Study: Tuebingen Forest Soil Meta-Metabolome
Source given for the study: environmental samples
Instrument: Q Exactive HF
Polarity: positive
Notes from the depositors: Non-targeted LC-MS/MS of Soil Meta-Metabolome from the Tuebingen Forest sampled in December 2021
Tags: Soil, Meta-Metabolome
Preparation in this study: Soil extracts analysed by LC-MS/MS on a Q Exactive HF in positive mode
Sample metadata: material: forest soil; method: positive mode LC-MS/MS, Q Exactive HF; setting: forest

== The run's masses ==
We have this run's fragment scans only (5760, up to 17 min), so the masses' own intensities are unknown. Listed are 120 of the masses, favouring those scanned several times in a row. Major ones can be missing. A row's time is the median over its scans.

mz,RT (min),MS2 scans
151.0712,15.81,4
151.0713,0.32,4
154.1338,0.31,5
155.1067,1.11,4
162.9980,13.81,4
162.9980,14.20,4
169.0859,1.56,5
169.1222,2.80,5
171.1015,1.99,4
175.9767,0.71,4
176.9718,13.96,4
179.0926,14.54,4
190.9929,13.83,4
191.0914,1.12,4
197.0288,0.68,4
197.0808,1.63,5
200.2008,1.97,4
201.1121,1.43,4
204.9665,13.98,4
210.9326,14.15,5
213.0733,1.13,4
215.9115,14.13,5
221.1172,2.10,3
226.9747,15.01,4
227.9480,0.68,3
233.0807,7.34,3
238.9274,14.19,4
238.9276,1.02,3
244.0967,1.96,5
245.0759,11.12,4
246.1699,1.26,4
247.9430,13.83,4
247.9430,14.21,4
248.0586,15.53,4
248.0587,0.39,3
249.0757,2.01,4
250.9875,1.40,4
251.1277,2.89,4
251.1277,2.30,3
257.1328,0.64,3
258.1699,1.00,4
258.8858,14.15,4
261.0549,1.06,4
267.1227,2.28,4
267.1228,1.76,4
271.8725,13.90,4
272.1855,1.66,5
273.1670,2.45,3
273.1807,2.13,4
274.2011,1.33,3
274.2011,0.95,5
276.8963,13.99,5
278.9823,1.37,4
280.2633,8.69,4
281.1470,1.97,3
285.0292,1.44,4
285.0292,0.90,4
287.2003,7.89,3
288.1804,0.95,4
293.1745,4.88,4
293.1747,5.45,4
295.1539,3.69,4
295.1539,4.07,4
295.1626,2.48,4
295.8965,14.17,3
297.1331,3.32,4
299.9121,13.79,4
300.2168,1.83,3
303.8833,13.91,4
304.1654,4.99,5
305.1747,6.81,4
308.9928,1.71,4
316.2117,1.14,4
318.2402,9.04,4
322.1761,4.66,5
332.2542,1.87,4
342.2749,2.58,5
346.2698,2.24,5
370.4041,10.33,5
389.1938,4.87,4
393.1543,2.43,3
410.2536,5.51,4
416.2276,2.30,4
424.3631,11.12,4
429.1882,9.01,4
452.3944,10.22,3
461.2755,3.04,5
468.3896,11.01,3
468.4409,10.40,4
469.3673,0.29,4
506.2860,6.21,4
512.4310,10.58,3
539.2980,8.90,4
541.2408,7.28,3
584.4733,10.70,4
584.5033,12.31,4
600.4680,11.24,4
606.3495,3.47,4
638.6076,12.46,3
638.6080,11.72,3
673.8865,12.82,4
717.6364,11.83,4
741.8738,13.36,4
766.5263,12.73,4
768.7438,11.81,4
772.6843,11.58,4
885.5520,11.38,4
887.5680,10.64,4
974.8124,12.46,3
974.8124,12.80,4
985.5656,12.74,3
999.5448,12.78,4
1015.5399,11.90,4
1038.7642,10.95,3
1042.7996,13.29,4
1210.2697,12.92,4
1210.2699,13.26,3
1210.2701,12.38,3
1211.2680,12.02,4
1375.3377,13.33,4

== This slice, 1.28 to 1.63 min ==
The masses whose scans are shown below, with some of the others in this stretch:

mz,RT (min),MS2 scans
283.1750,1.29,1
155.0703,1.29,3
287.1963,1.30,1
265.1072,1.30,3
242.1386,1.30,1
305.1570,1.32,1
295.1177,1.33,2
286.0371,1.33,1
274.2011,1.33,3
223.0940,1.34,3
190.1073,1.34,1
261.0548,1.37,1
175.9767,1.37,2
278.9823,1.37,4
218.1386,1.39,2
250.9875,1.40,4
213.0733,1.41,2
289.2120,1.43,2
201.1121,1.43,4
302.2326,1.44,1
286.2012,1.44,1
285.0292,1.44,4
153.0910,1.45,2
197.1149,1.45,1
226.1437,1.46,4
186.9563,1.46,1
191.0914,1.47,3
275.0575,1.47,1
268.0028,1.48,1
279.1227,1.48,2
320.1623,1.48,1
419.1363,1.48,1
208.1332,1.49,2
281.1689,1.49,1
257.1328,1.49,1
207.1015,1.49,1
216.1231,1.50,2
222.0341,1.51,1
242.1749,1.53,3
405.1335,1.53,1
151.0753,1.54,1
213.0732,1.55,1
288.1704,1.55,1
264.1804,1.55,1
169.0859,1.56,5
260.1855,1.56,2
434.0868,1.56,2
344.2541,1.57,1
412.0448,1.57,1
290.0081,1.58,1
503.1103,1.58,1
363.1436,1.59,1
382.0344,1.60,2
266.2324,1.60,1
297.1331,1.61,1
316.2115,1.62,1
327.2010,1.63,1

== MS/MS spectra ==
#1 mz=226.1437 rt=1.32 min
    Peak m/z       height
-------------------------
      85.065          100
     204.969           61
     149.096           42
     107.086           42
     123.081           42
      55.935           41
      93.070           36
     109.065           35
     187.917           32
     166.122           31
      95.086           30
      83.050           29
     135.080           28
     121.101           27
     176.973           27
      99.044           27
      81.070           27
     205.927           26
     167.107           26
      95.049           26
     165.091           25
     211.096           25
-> The ion is C12H20NO3+. (p = 0.98).
Peak formulas, by exact mass:
- 81.070 C6H9+
- 83.050 C5H7O+
- 85.065 C5H9O+
- 93.070 C7H9+
- 95.049 C6H7O+
- 95.086 C7H11+
- 99.044 C5H7O2+
- 107.086 C8H11+
- 109.065 C7H9O+
- 165.091 C10H13O2+
- 166.122 C10H16NO+
- 167.107 C10H15O2+

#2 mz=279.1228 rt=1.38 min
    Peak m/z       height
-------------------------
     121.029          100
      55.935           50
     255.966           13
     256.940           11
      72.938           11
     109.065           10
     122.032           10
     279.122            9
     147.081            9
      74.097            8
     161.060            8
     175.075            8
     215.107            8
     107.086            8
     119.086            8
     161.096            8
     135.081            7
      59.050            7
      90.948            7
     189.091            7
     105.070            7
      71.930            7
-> The ion is C15H19O5+. (p = 0.97).
Peak formulas, by exact mass:
- 59.050 C3H7O+
- 105.070 C8H9+
- 107.086 C8H11+
- 109.065 C7H9O+
- 119.086 C9H11+
- 121.029 C7H5O2+
- 161.060 C10H9O2+
- 161.096 C11H13O+
- 175.075 C11H11O2+
- 189.091 C12H13O2+
- 215.107 C14H15O2+
- 279.122 C15H19O5+ precursor

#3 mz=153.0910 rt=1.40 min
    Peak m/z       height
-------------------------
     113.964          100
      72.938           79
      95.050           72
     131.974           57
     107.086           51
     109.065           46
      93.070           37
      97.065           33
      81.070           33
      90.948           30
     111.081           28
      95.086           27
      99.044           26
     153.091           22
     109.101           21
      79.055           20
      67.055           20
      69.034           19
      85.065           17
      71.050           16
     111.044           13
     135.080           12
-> Likely formula C9H12O2 ([M+H]+, ion C9H13O2+). (p = 0.79).
Peak formulas, by exact mass:
- 67.055 C5H7+
- 69.034 C4H5O+
- 71.050 C4H7O+
- 79.055 C6H7+
- 81.070 C6H9+
- 85.065 C5H9O+
- 93.070 C7H9+
- 95.050 C6H7O+
- 95.086 C7H11+
- 97.065 C6H9O+
- 99.044 C5H7O2+
- 107.086 C8H11+
- 109.065 C7H9O+
- 109.101 C8H13+
- 111.044 C6H7O2+
- 111.081 C7H11O+
- 153.091 C9H13O2+ precursor

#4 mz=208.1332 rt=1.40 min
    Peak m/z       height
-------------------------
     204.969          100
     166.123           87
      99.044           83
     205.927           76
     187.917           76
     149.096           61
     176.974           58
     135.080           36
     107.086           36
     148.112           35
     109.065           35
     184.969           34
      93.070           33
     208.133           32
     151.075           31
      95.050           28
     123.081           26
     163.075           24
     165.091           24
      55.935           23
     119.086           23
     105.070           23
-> Ion formula probably C12H18NO2+. (p = 0.84).
Peak formulas, by exact mass:
- 93.070 C7H9+
- 95.050 C6H7O+
- 99.044 C5H7O2+
- 105.070 C8H9+
- 107.086 C8H11+
- 109.065 C7H9O+
- 119.086 C9H11+
- 148.112 C10H14N+
- 151.075 C9H11O2+
- 163.075 C10H11O2+
- 165.091 C10H13O2+
- 166.123 C10H16NO+
- 208.133 C12H18NO2+ precursor

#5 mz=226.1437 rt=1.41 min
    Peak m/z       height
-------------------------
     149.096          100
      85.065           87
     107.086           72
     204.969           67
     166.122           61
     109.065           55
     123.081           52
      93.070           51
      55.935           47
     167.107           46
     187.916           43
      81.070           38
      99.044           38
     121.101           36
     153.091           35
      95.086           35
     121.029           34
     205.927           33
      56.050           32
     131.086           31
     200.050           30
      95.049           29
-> The ion is C12H20NO3+. (p = 0.98).
Peak formulas, by exact mass:
- 81.070 C6H9+
- 85.065 C5H9O+
- 93.070 C7H9+
- 95.049 C6H7O+
- 95.086 C7H11+
- 99.044 C5H7O2+
- 107.086 C8H11+
- 109.065 C7H9O+
- 121.029 C7H5O2+
- 153.091 C9H13O2+
- 166.122 C10H16NO+
- 167.107 C10H15O2+

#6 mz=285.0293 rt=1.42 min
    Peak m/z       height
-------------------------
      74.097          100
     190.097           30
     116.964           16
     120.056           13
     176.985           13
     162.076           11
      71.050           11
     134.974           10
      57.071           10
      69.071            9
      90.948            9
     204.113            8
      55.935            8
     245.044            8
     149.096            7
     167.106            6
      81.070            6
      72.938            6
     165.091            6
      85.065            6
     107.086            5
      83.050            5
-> Likely iron adduct ion: FeC10H15NO5+. (p = 0.82)

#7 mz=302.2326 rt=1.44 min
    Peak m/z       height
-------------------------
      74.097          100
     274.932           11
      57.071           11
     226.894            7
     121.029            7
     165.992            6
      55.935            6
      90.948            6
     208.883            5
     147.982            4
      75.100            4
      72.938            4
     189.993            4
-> The ion is C16H32NO4+. (p = 0.96).
Peak formulas, by exact mass:
- 57.071 C4H9+
- 74.097 C4H12N+
- 121.029 C7H5O2+

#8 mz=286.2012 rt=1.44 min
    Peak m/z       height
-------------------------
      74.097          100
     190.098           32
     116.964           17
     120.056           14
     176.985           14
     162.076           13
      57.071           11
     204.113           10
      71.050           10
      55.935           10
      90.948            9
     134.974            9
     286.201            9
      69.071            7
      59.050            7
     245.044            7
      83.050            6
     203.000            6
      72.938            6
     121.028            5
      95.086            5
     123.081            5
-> The ion is C15H28NO4+. (p = 0.93).
Peak formulas, by exact mass:
- 57.071 C4H9+
- 59.050 C3H7O+
- 69.071 C5H9+
- 71.050 C4H7O+
- 74.097 C4H12N+
- 83.050 C5H7O+
- 95.086 C7H11+
- 121.028 C7H5O2+
- 162.076 C6H12NO4+
- 286.201 C15H28NO4+ precursor

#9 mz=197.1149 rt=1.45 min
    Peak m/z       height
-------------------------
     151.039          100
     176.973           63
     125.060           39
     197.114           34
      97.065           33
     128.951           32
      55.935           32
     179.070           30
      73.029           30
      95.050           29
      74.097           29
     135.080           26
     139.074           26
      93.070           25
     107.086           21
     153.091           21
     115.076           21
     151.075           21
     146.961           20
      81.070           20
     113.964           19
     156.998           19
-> Low-mass fragments fit 125.060 C7H9O2+, 115.076 C6H11O2+, 74.097 C4H12N+, 73.029 C3H5O2+. Formula: undetermined. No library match.

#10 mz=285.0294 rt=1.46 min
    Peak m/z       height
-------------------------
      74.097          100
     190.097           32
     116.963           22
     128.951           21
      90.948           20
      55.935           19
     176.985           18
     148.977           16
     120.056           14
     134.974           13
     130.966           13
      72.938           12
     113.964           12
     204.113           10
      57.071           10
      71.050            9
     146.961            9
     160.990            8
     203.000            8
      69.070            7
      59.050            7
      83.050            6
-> Likely iron adduct ion: FeC10H15NO5+. (p = 0.82)

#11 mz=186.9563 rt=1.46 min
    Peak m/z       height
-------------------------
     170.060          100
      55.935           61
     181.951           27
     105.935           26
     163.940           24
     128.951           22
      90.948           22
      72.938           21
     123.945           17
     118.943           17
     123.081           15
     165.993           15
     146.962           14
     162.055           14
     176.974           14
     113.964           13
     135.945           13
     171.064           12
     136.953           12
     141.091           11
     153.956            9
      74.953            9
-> Reads as inorganic or metal-containing ion. A better scan would help confirm this. (p = 0.78)

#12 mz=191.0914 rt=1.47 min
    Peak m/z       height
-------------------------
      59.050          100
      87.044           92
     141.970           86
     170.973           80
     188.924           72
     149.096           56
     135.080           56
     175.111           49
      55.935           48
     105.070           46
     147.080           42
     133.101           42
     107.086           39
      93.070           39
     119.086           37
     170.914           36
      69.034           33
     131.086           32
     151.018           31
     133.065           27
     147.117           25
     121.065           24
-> Losses from the precursor: C5H8O4 to 59.050. Low-mass fragments fit 87.044 C4H7O2+, 69.034 C4H5O+, 59.050 C3H7O+. Formula: undetermined. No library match.

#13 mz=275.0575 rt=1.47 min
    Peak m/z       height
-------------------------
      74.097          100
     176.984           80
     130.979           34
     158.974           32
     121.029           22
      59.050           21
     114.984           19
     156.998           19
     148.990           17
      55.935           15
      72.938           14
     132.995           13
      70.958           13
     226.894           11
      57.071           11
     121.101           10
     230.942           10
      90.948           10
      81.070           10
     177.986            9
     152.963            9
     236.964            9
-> Low-mass fragments fit 81.070 C6H9+, 74.097 C4H12N+, 57.071 C4H9+. Formula: undetermined. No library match.

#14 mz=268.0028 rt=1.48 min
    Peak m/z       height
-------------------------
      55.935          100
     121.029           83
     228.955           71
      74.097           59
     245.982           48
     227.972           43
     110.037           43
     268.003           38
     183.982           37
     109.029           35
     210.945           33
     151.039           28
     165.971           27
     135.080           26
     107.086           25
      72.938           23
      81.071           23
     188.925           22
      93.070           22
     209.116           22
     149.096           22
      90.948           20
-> Low-mass fragments fit 109.029 C6H5O2+. Formula: undetermined. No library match.

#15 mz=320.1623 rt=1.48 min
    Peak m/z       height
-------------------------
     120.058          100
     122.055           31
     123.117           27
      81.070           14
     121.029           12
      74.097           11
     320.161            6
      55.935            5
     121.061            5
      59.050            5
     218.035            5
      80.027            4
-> Low-mass fragments fit 123.117 C9H15+, 81.070 C6H9+, 74.097 C4H12N+. Formula: undetermined. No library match.

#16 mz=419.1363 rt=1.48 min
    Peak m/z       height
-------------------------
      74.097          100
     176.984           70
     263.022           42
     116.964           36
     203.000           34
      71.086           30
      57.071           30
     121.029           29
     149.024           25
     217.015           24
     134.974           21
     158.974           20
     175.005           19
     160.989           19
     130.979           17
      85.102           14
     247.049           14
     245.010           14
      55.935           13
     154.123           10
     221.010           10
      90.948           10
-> Low-mass fragments fit 154.123 C9H16NO+, 85.102 C6H13+, 74.097 C4H12N+, 71.086 C5H11+. Formula: undetermined. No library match.

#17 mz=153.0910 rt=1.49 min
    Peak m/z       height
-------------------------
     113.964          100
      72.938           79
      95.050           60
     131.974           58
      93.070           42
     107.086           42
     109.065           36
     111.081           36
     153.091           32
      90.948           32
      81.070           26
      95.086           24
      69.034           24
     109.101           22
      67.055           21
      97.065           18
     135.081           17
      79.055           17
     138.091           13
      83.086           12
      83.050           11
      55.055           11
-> Likely formula C9H12O2 ([M+H]+, ion C9H13O2+). (p = 0.80).
Peak formulas, by exact mass:
- 55.055 C4H7+
- 67.055 C5H7+
- 69.034 C4H5O+
- 79.055 C6H7+
- 81.070 C6H9+
- 83.050 C5H7O+
- 83.086 C6H11+
- 93.070 C7H9+
- 95.050 C6H7O+
- 95.086 C7H11+
- 97.065 C6H9O+
- 107.086 C8H11+
- 109.065 C7H9O+
- 109.101 C8H13+
- 111.081 C7H11O+
- 153.091 C9H13O2+ precursor

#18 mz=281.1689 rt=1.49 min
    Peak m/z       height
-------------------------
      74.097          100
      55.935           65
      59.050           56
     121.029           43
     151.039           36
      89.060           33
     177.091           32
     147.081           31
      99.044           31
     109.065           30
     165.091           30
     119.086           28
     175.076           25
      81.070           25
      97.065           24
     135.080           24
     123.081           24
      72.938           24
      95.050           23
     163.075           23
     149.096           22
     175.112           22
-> Low-mass fragments fit 119.086 C9H11+, 109.065 C7H9O+, 97.065 C6H9O+, 95.050 C6H7O+, 81.070 C6H9+, 74.097 C4H12N+. Formula: undetermined. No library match.

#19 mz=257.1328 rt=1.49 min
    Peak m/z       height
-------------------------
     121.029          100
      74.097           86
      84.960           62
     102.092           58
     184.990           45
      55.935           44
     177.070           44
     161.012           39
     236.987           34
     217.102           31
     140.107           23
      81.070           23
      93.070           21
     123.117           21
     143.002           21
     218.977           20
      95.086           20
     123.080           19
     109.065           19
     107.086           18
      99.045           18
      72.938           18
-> Low-mass fragments fit 140.107 C8H14NO+, 123.117 C9H15+, 109.065 C7H9O+, 107.086 C8H11+, 102.092 C5H12NO+, 99.045 C5H7O2+, 95.086 C7H11+, 93.070 C7H9+, 81.070 C6H9+, 74.097 C4H12N+. Formula: undetermined. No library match.

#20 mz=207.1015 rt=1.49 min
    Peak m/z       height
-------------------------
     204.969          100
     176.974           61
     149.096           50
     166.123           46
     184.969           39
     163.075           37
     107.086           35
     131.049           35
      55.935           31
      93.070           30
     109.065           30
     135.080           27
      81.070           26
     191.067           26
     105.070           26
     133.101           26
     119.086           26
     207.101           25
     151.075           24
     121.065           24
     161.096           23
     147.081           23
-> The ion is C12H15O3+. (p = 0.99).
Peak formulas, by exact mass:
- 81.070 C6H9+
- 93.070 C7H9+
- 105.070 C8H9+
- 107.086 C8H11+
- 109.065 C7H9O+
- 119.086 C9H11+
- 121.065 C8H9O+
- 131.049 C9H7O+
- 151.075 C9H11O2+
- 161.096 C11H13O+
- 163.075 C10H11O2+
- 207.101 C12H15O3+ precursor

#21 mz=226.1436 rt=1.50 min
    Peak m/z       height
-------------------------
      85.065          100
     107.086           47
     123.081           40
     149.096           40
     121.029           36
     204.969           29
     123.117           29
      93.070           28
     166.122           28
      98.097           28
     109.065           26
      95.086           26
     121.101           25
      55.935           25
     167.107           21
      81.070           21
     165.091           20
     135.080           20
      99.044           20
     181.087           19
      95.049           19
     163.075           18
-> The ion is C12H20NO3+. (p = 0.98).
Peak formulas, by exact mass:
- 81.070 C6H9+
- 85.065 C5H9O+
- 93.070 C7H9+
- 95.049 C6H7O+
- 95.086 C7H11+
- 99.044 C5H7O2+
- 107.086 C8H11+
- 109.065 C7H9O+
- 121.029 C7H5O2+
- 123.117 C9H15+
- 163.075 C10H11O2+
- 165.091 C10H13O2+
- 166.122 C10H16NO+
- 167.107 C10H15O2+
- 181.087 C10H13O3+

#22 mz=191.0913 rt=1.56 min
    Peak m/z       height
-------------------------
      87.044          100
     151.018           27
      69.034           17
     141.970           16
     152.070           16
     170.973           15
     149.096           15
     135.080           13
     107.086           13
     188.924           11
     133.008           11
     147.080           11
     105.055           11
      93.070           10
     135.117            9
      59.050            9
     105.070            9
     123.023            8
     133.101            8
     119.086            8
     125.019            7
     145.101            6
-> Likely formula C8H14O5 ([M+H]+, ion C8H15O5+).

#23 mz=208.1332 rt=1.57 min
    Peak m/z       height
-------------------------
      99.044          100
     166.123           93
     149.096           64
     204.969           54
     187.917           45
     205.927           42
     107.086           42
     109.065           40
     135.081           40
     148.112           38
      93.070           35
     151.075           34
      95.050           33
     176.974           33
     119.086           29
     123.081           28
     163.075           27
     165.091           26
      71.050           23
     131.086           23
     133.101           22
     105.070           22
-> Ion formula probably C12H18NO2+. (p = 0.84).
Peak formulas, by exact mass:
- 71.050 C4H7O+
- 93.070 C7H9+
- 95.050 C6H7O+
- 99.044 C5H7O2+
- 105.070 C8H9+
- 107.086 C8H11+
- 109.065 C7H9O+
- 119.086 C9H11+
- 148.112 C10H14N+
- 151.075 C9H11O2+
- 163.075 C10H11O2+
- 165.091 C10H13O2+
- 166.123 C10H16NO+

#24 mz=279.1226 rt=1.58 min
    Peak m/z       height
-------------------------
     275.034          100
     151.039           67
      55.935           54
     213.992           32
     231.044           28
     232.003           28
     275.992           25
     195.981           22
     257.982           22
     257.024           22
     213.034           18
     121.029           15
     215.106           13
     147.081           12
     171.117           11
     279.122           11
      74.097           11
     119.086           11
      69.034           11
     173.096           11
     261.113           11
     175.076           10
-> Ion formula probably C15H19O5+. Some main peaks are unassigned, so the spectrum may be mixed.

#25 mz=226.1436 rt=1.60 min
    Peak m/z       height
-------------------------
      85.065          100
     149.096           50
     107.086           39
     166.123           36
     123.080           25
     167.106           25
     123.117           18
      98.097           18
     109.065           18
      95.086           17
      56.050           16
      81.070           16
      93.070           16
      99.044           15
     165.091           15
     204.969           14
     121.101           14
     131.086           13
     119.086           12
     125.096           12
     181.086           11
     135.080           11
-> The ion is C12H20NO3+. (p = 0.98).
Peak formulas, by exact mass:
- 81.070 C6H9+
- 85.065 C5H9O+
- 93.070 C7H9+
- 95.086 C7H11+
- 99.044 C5H7O2+
- 107.086 C8H11+
- 109.065 C7H9O+
- 119.086 C9H11+
- 123.117 C9H15+
- 125.096 C8H13O+
- 165.091 C10H13O2+
- 166.123 C10H16NO+
- 167.106 C10H15O2+
- 181.086 C10H13O3+

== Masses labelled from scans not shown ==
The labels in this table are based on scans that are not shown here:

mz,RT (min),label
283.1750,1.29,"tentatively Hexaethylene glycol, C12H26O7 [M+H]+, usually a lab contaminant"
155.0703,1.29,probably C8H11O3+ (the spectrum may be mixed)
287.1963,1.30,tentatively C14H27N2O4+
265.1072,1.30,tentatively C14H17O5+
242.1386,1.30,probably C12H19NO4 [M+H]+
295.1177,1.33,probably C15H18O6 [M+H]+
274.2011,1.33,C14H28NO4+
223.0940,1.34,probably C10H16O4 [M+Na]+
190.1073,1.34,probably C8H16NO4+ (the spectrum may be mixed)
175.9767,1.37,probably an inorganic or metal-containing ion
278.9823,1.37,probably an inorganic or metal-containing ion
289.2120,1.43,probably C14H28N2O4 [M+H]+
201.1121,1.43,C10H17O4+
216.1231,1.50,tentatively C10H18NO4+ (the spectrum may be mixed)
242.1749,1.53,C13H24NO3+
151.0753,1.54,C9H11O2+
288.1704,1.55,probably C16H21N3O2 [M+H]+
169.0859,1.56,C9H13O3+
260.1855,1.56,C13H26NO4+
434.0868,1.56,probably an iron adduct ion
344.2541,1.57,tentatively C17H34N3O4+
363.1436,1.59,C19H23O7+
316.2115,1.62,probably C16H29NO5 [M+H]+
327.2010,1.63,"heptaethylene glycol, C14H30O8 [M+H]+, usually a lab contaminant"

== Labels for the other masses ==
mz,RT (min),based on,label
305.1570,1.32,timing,"probably [M+Na]+ of the molecule that gives 283.1750 (tentatively Hexaethylene glycol), usually a lab contaminant"
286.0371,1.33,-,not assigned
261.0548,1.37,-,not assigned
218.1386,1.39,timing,probably [M+NH4]+ of the molecule that gives 223.0940 (C10H16O4)
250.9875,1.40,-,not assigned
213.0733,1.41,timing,probably [M+Na]+ of the molecule that gives 191.0914 (C8H14O5)
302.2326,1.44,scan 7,C16H32NO4+
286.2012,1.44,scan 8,C15H28NO4+
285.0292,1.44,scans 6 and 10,probably an iron adduct ion
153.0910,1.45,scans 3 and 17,probably C9H12O2 [M+H]+
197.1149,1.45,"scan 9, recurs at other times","not assigned (perhaps background, or a peak's tail)"
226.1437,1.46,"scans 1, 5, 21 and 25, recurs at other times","C12H20NO3+ (perhaps background, or a peak's tail)"
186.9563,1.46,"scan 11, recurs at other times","probably an inorganic or metal-containing ion (perhaps background, or a peak's tail)"
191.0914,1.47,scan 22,probably C8H14O5 [M+H]+
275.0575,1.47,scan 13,not assigned
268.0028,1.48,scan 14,not assigned
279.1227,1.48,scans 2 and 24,C15H19O5+
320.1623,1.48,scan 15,not assigned
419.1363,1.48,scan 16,not assigned
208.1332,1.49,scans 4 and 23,tentatively C12H18NO2+
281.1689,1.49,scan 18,not assigned
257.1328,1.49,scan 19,not assigned
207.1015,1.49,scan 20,C12H15O3+
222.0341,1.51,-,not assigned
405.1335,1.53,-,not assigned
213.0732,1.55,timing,probably [M+Na]+ of the molecule that gives 191.0914 (C8H14O5)
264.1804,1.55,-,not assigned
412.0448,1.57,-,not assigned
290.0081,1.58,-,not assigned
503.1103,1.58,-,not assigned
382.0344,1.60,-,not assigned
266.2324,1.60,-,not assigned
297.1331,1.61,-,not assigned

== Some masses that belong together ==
- At 1.29 min, 2 masses probably come from one molecule, tentatively Hexaethylene glycol (C12H26O7), usually a lab contaminant: 283.1750 [M+H]+ and 305.1570 [M+Na]+.
- At 1.34 min, 2 masses probably come from one molecule, C10H16O4: 223.0940 [M+Na]+ and 218.1386 [M+NH4]+.
- At 1.47 min, 3 masses probably come from one molecule, C8H14O5: 191.0914 [M+H]+, 213.0732 [M+Na]+ and 213.0733 [M+Na]+.